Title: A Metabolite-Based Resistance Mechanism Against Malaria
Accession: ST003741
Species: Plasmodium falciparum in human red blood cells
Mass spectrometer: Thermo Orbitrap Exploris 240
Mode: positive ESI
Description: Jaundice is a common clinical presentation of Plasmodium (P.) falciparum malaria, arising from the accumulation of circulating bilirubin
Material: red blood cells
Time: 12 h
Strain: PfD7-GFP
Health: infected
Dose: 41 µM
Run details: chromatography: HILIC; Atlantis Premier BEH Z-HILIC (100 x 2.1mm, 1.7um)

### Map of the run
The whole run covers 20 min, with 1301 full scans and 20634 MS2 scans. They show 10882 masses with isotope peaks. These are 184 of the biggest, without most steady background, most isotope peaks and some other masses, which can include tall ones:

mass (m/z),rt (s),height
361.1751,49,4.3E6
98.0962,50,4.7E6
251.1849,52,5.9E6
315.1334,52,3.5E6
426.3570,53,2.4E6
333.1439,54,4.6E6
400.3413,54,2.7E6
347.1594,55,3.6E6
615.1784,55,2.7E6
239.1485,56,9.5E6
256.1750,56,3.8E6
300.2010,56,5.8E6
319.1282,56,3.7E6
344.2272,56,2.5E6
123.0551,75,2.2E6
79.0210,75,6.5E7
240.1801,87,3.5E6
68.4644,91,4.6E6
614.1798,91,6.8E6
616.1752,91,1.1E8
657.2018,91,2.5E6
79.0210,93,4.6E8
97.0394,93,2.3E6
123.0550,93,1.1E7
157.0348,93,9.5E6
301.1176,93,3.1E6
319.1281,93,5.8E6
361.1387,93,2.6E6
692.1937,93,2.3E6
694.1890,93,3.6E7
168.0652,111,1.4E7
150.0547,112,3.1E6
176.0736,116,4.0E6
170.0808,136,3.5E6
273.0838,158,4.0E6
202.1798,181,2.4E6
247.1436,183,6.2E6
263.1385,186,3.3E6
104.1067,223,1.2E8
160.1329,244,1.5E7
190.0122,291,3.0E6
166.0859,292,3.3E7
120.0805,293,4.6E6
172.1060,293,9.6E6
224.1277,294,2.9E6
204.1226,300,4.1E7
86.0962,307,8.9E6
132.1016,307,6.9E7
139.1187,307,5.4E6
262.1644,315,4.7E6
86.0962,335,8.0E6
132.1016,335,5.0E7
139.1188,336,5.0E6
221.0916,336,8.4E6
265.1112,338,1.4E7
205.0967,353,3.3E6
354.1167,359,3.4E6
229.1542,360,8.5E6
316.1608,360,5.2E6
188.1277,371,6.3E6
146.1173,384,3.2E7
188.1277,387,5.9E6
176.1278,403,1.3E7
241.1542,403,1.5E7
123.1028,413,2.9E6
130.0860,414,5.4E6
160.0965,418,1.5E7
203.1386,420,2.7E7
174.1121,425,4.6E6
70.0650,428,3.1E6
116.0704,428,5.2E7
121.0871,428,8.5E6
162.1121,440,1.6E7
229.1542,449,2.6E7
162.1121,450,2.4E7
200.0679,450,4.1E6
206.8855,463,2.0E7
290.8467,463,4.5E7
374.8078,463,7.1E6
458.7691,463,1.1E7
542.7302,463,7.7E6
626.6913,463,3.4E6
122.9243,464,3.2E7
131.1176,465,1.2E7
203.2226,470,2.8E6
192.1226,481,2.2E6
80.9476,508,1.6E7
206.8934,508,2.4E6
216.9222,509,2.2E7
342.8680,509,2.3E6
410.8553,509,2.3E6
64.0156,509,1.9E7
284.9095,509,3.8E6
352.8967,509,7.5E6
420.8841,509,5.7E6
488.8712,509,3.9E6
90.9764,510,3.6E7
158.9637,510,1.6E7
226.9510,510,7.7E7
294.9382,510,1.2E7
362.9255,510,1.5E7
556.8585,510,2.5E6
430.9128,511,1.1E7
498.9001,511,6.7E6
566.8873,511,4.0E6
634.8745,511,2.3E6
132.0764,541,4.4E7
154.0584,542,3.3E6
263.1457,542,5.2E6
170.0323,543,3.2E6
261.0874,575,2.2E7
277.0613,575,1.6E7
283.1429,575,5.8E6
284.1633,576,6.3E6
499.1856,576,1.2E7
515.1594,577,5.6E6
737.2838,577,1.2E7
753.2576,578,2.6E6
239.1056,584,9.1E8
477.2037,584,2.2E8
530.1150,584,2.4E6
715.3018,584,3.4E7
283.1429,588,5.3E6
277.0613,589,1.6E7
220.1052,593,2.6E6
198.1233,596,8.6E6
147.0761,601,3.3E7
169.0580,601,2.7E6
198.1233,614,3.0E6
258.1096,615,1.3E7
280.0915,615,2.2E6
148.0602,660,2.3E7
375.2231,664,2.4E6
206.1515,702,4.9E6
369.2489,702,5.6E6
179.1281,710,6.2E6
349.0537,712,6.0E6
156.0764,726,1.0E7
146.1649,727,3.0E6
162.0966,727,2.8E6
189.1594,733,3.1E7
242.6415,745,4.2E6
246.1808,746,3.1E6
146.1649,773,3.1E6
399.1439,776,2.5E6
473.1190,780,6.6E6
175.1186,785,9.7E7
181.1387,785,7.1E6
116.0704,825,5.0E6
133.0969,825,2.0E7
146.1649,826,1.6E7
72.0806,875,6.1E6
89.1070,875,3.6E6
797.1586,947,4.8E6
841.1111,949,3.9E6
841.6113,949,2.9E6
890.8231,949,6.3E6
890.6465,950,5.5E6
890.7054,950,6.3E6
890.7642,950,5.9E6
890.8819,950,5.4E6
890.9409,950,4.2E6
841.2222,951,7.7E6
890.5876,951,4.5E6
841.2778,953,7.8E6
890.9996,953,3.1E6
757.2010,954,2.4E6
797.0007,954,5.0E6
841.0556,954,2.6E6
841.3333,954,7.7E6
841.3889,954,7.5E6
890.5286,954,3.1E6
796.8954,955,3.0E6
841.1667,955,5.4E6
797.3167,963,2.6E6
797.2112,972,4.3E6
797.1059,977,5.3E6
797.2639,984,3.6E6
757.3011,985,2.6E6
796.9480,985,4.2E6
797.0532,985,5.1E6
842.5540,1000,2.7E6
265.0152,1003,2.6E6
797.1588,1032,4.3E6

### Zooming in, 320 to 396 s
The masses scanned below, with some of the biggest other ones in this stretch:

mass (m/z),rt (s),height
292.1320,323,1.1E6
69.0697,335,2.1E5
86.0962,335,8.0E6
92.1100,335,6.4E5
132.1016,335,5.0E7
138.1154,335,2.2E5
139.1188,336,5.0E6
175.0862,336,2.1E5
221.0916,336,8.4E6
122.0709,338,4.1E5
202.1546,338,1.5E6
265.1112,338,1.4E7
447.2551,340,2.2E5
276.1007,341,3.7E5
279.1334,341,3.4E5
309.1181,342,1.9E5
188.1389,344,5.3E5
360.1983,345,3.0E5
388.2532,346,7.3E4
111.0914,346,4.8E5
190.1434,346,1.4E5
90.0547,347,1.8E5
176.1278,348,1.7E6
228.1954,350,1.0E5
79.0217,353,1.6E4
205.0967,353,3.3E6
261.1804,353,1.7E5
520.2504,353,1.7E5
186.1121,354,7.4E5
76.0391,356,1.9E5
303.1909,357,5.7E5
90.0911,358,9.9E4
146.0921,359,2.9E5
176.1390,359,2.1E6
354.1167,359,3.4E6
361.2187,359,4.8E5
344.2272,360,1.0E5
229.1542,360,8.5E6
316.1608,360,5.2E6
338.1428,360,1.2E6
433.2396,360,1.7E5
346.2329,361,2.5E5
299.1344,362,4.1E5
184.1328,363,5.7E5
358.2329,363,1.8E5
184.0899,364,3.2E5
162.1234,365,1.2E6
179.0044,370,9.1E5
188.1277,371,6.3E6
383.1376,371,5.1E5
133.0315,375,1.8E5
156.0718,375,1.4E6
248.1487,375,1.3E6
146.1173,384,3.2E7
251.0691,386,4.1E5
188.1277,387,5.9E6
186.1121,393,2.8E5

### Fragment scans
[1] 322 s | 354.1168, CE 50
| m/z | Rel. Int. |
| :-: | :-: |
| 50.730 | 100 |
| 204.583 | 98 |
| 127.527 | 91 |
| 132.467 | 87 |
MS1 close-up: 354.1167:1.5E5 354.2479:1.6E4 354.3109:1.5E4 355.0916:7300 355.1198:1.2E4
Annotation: Composition C12H21KN5O5+; not identified further. Another ion of the same compound would help confirm this. Some main peaks are unassigned, so the spectrum may be mixed.

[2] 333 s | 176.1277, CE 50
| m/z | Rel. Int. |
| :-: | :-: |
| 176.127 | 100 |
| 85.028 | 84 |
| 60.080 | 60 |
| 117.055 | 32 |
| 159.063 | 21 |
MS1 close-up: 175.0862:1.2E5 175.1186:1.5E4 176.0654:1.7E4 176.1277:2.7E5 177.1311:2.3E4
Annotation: Composition C8H18NO3+; not identified further. Confidence 1.00.

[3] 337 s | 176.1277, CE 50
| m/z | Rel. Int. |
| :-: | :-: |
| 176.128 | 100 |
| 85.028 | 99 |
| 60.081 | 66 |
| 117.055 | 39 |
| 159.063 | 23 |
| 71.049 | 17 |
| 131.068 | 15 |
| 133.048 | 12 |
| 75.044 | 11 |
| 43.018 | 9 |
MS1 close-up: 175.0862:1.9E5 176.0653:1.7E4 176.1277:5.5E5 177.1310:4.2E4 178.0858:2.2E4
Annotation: Composition C8H18NO3+; not identified further. Confidence 1.00.

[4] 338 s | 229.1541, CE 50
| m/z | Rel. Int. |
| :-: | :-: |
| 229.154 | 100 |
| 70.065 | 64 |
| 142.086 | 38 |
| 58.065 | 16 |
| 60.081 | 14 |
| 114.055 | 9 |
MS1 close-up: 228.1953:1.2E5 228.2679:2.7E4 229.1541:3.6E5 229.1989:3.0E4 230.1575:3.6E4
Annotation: C11H21N2O3+; most likely C11H20N2O3 as [M+H]+. No structure assigned. Confidence 0.78.

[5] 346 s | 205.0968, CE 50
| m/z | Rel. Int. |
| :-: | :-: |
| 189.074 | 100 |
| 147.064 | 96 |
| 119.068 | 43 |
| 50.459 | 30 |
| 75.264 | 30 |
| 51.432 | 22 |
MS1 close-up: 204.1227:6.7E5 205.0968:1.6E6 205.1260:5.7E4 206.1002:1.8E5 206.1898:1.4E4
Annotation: Likely siloxane background ion. Confidence 0.95.

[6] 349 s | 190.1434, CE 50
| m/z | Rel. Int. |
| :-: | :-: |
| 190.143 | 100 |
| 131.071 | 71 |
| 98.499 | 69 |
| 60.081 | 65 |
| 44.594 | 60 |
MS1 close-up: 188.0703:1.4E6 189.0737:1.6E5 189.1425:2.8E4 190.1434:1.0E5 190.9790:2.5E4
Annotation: C9H20NO3+; most likely C9H19NO3 as [M+H]+. No structure assigned. Confidence 0.75.

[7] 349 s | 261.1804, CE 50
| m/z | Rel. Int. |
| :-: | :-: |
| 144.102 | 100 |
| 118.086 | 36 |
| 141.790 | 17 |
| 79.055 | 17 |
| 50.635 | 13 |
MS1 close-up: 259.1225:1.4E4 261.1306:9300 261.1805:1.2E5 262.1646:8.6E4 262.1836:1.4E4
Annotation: Composition C12H25N2O4+; not identified further. Confidence 0.99.

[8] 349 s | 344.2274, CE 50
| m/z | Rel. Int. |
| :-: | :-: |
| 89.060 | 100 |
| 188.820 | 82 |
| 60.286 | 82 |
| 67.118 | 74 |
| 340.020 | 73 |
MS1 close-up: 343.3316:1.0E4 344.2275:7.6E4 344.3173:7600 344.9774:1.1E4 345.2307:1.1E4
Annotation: [M+NH4]+ of C14H30O8; best candidate, uncertain: heptaethylene glycol, OCCOCCOCCOCCOCCOCCOCCO. Some main peaks are unassigned, so the spectrum may be mixed.

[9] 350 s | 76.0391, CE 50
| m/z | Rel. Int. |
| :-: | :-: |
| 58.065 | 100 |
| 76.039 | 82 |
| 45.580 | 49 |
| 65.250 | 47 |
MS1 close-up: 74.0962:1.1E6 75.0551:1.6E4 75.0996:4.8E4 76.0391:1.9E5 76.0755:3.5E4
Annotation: Composition C2H6NO2+; not identified further. This scan alone may not settle the call. Some main peaks are unassigned, so the spectrum may be mixed.

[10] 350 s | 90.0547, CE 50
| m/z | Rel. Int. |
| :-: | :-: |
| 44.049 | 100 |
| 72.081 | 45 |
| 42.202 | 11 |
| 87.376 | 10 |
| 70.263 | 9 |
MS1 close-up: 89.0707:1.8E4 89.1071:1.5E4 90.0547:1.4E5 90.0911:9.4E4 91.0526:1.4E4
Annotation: [M+H]+ of C3H7NO2; best candidate, uncertain: Alanine, CC(N)C(=O)O. Confidence 0.51.
Ranked candidates for C3H7NO2 [M+H]+:
- Alanine, CC(N)C(=O)O 0.51
- Sarcosine, CNCC(=O)O 0.13
- none of these 0.36

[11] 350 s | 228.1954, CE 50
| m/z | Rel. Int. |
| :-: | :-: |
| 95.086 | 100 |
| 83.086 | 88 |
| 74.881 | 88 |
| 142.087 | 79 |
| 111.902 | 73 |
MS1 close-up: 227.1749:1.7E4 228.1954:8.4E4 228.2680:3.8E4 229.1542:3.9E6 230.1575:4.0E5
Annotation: Composition C13H26NO2+; not identified further.

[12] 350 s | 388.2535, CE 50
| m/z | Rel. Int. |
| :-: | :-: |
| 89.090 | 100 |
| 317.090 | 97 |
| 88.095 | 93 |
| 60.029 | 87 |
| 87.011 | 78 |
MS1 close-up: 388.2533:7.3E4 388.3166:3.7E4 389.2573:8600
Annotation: Best ion formula, uncertain: C16H38NO9+. This scan alone may not settle the call. Some main peaks are unassigned, so the spectrum may be mixed.

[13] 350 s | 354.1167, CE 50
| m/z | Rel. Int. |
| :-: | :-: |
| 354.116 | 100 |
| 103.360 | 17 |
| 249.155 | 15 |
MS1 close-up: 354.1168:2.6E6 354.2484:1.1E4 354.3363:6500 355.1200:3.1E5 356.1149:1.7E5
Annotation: Composition C12H21KN5O5+; not identified further. Another ion of the same compound would help confirm this.

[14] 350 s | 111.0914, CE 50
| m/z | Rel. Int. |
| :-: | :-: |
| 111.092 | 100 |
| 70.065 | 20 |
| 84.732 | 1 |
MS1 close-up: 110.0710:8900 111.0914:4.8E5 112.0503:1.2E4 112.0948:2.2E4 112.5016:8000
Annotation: Composition C6H11N2+; not identified further. This scan alone may not settle the call. Confidence 0.97.

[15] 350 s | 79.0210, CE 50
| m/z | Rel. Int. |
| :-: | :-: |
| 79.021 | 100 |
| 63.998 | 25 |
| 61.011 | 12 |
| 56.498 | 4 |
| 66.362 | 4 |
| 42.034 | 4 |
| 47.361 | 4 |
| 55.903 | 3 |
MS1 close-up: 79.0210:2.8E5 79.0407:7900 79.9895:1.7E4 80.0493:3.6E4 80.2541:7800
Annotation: Likely Dimethyl sulfoxide, C[S+](C)[O-] (C2H6OS, [M+H]+). Confidence 0.88.
Ranked candidates for C2H6OS [M+H]+:
- Dimethyl sulfoxide, C[S+](C)[O-] 0.88
- none of these 0.12

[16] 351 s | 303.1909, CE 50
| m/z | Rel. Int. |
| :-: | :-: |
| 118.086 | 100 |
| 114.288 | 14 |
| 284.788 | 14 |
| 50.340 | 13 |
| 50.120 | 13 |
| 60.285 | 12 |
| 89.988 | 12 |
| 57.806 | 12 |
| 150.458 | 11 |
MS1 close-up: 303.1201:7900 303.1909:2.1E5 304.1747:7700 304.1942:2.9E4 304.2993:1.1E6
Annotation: Best ion formula, uncertain: C14H27N2O5+. Some main peaks are unassigned, so the spectrum may be mixed.

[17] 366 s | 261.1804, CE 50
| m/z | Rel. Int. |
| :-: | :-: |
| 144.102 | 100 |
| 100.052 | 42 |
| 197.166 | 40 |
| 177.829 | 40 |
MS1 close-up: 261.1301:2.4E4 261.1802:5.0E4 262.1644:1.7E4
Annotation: Best ion formula, uncertain: C12H25N2O4+. Confidence 0.89.

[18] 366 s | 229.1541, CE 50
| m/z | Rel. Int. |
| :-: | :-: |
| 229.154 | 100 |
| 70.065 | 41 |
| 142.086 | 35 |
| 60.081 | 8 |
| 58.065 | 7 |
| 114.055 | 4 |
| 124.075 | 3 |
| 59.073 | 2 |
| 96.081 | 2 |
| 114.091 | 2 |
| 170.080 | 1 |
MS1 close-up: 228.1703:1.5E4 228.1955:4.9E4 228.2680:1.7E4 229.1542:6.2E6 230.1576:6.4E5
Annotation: [M]+ of C11H21N2O3; a weak lead is Tmap, CC(C(=O)N1CCCC1C(=O)[O-])[N+](C)(C)C or something close to it. Confidence 0.51. Class: Carboxylic acids and derivatives.
Ranked candidates for C11H20N2O3 [M]+:
- Tmap, CC(C(=O)N1CCCC1C(=O)[O-])[N+](C)(C)C 0.41
- none of these 0.59

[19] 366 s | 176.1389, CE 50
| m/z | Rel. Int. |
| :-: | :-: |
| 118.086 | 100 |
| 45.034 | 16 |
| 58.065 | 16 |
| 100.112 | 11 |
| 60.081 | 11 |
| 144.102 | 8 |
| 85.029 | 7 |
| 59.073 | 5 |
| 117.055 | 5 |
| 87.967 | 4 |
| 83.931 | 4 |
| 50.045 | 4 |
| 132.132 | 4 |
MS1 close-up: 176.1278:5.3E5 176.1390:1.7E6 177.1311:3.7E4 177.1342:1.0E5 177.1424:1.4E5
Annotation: Best ion formula, uncertain: C7H18N3O2+. Confidence 0.83.

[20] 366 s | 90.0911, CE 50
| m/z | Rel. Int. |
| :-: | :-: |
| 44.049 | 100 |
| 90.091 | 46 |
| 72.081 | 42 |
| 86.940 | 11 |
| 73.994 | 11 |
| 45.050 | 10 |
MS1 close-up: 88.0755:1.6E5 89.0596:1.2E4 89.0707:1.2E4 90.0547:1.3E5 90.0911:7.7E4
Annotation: [M+H]+ of C4H11NO; best candidate, uncertain: Dimethylethanolamine, CN(C)CCO. Confidence 0.65. The spectrum may be mixed.
Ranked candidates for C4H11NO [M+H]+:
- Dimethylethanolamine, CN(C)CCO 0.65
- 2-(ethylamino)ethanol, CCNCCO 0.05
- none of these 0.30

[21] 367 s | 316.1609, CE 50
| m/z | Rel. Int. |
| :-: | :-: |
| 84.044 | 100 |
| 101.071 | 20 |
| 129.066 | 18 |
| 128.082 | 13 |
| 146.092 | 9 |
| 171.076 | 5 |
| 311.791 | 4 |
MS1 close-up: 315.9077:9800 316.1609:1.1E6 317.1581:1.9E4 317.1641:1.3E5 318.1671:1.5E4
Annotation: This mass peaks at the same time as that of scan 1, and the two masses fit one molecule, C12H21N5O5, as [M+K]+ there and [M+H]+ here. [M+H]+ of C12H21N5O5; probably N2-Acetyl-glutaminyl-glutamamide, CC(=O)NC(CCC(N)=O)C(=O)NC(CCC(N)=O)C(N)=O or a near isomer. Confidence 0.78. Class: Carboxylic acids and derivatives.

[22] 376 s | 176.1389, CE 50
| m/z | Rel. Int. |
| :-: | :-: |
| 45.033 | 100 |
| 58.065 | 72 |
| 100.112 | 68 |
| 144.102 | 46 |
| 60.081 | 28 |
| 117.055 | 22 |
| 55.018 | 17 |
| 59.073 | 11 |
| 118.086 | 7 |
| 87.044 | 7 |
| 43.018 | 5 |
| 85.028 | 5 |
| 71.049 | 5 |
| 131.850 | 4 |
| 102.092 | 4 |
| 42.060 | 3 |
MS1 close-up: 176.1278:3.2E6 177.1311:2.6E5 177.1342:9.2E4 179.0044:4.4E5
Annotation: Best ion formula, uncertain: C7H18N3O2+. This scan alone may not settle the call. Confidence 0.81. The spectrum may be mixed.

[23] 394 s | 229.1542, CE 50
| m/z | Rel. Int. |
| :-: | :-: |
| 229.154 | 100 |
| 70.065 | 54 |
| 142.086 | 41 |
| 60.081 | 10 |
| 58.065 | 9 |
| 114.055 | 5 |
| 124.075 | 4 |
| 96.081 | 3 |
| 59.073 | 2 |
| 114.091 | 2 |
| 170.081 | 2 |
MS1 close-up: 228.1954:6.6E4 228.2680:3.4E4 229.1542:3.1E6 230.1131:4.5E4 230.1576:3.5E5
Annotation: [M]+ of C11H21N2O3; best candidate, uncertain: Tmap, CC(C(=O)N1CCCC1C(=O)[O-])[N+](C)(C)C. Confidence 0.70. Class: Carboxylic acids and derivatives.
Ranked candidates for C11H20N2O3 [M]+:
- Tmap, CC(C(=O)N1CCCC1C(=O)[O-])[N+](C)(C)C 0.70
- none of these 0.30

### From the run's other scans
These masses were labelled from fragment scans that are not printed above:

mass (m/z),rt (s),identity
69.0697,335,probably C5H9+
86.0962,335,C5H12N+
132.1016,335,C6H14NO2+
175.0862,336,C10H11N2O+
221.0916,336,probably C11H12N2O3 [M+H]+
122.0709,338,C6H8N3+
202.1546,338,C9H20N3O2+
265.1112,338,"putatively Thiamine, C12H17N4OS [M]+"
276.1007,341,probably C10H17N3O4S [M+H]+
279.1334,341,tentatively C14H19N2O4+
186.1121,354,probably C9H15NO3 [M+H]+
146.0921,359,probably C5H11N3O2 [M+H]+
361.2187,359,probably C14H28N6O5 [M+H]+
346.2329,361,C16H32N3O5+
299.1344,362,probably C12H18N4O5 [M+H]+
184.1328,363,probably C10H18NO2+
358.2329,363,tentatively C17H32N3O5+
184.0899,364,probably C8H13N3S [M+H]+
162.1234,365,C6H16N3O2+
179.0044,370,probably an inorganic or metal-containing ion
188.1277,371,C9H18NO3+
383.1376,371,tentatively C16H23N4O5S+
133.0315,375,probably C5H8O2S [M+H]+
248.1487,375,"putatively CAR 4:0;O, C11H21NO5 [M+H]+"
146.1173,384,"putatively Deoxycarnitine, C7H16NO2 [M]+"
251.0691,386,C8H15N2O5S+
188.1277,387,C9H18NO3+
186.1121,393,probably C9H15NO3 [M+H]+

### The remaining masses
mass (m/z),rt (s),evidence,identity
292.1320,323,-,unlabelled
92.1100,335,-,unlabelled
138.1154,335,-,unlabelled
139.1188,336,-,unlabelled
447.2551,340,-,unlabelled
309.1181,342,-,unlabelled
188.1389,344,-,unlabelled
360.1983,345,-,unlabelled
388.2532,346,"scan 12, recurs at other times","tentatively C16H38NO9+ (the spectrum may be mixed) (perhaps background, or a peak's tail)"
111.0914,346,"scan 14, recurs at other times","probably C6H11N2+ (perhaps background, or a peak's tail)"
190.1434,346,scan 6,probably C9H19NO3 [M+H]+
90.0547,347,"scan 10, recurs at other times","tentatively Alanine, C3H7NO2 [M+H]+ (perhaps background, or a peak's tail)"
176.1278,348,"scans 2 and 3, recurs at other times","C8H18NO3+ (perhaps background, or a peak's tail)"
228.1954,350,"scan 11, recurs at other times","probably C13H26NO2+ (perhaps background, or a peak's tail)"
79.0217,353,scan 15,"likely Dimethyl sulfoxide, C2H6OS [M+H]+, usually a lab contaminant"
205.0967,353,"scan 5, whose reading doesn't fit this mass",unlabelled
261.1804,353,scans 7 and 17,C12H25N2O4+
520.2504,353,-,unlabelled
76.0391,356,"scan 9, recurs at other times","probably C2H6NO2+ (the spectrum may be mixed) (perhaps background, or a peak's tail)"
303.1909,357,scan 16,tentatively C14H27N2O5+ (the spectrum may be mixed)
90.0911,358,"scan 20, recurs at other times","tentatively Dimethylethanolamine, C4H11NO [M+H]+ (the spectrum may be mixed) (perhaps background, or a peak's tail)"
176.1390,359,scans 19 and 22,tentatively C7H18N3O2+
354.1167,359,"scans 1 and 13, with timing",probably [M+K]+ of the molecule that gives 316.1608 (likely N2-Acetyl-glutaminyl-glutamamide or an isomer)
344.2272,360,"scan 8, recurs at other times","tentatively heptaethylene glycol, C14H30O8 [M+NH4]+ (the spectrum may be mixed), usually a lab contaminant (perhaps background, or a peak's tail)"
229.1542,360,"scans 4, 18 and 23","tentatively Tmap or an isomer, C11H21N2O3 [M]+"
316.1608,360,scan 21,"likely N2-Acetyl-glutaminyl-glutamamide or an isomer, C12H21N5O5 [M+H]+"
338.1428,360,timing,probably [M+Na]+ of the molecule that gives 316.1608 (likely N2-Acetyl-glutaminyl-glutamamide or an isomer)
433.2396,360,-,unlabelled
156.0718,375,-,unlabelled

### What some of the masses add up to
- At 360 s, 3 masses probably come from one molecule, likely N2-Acetyl-glutaminyl-glutamamide or an isomer (C12H21N5O5): 316.1608 [M+H]+, 338.1428 [M+Na]+ and 354.1167 [M+K]+.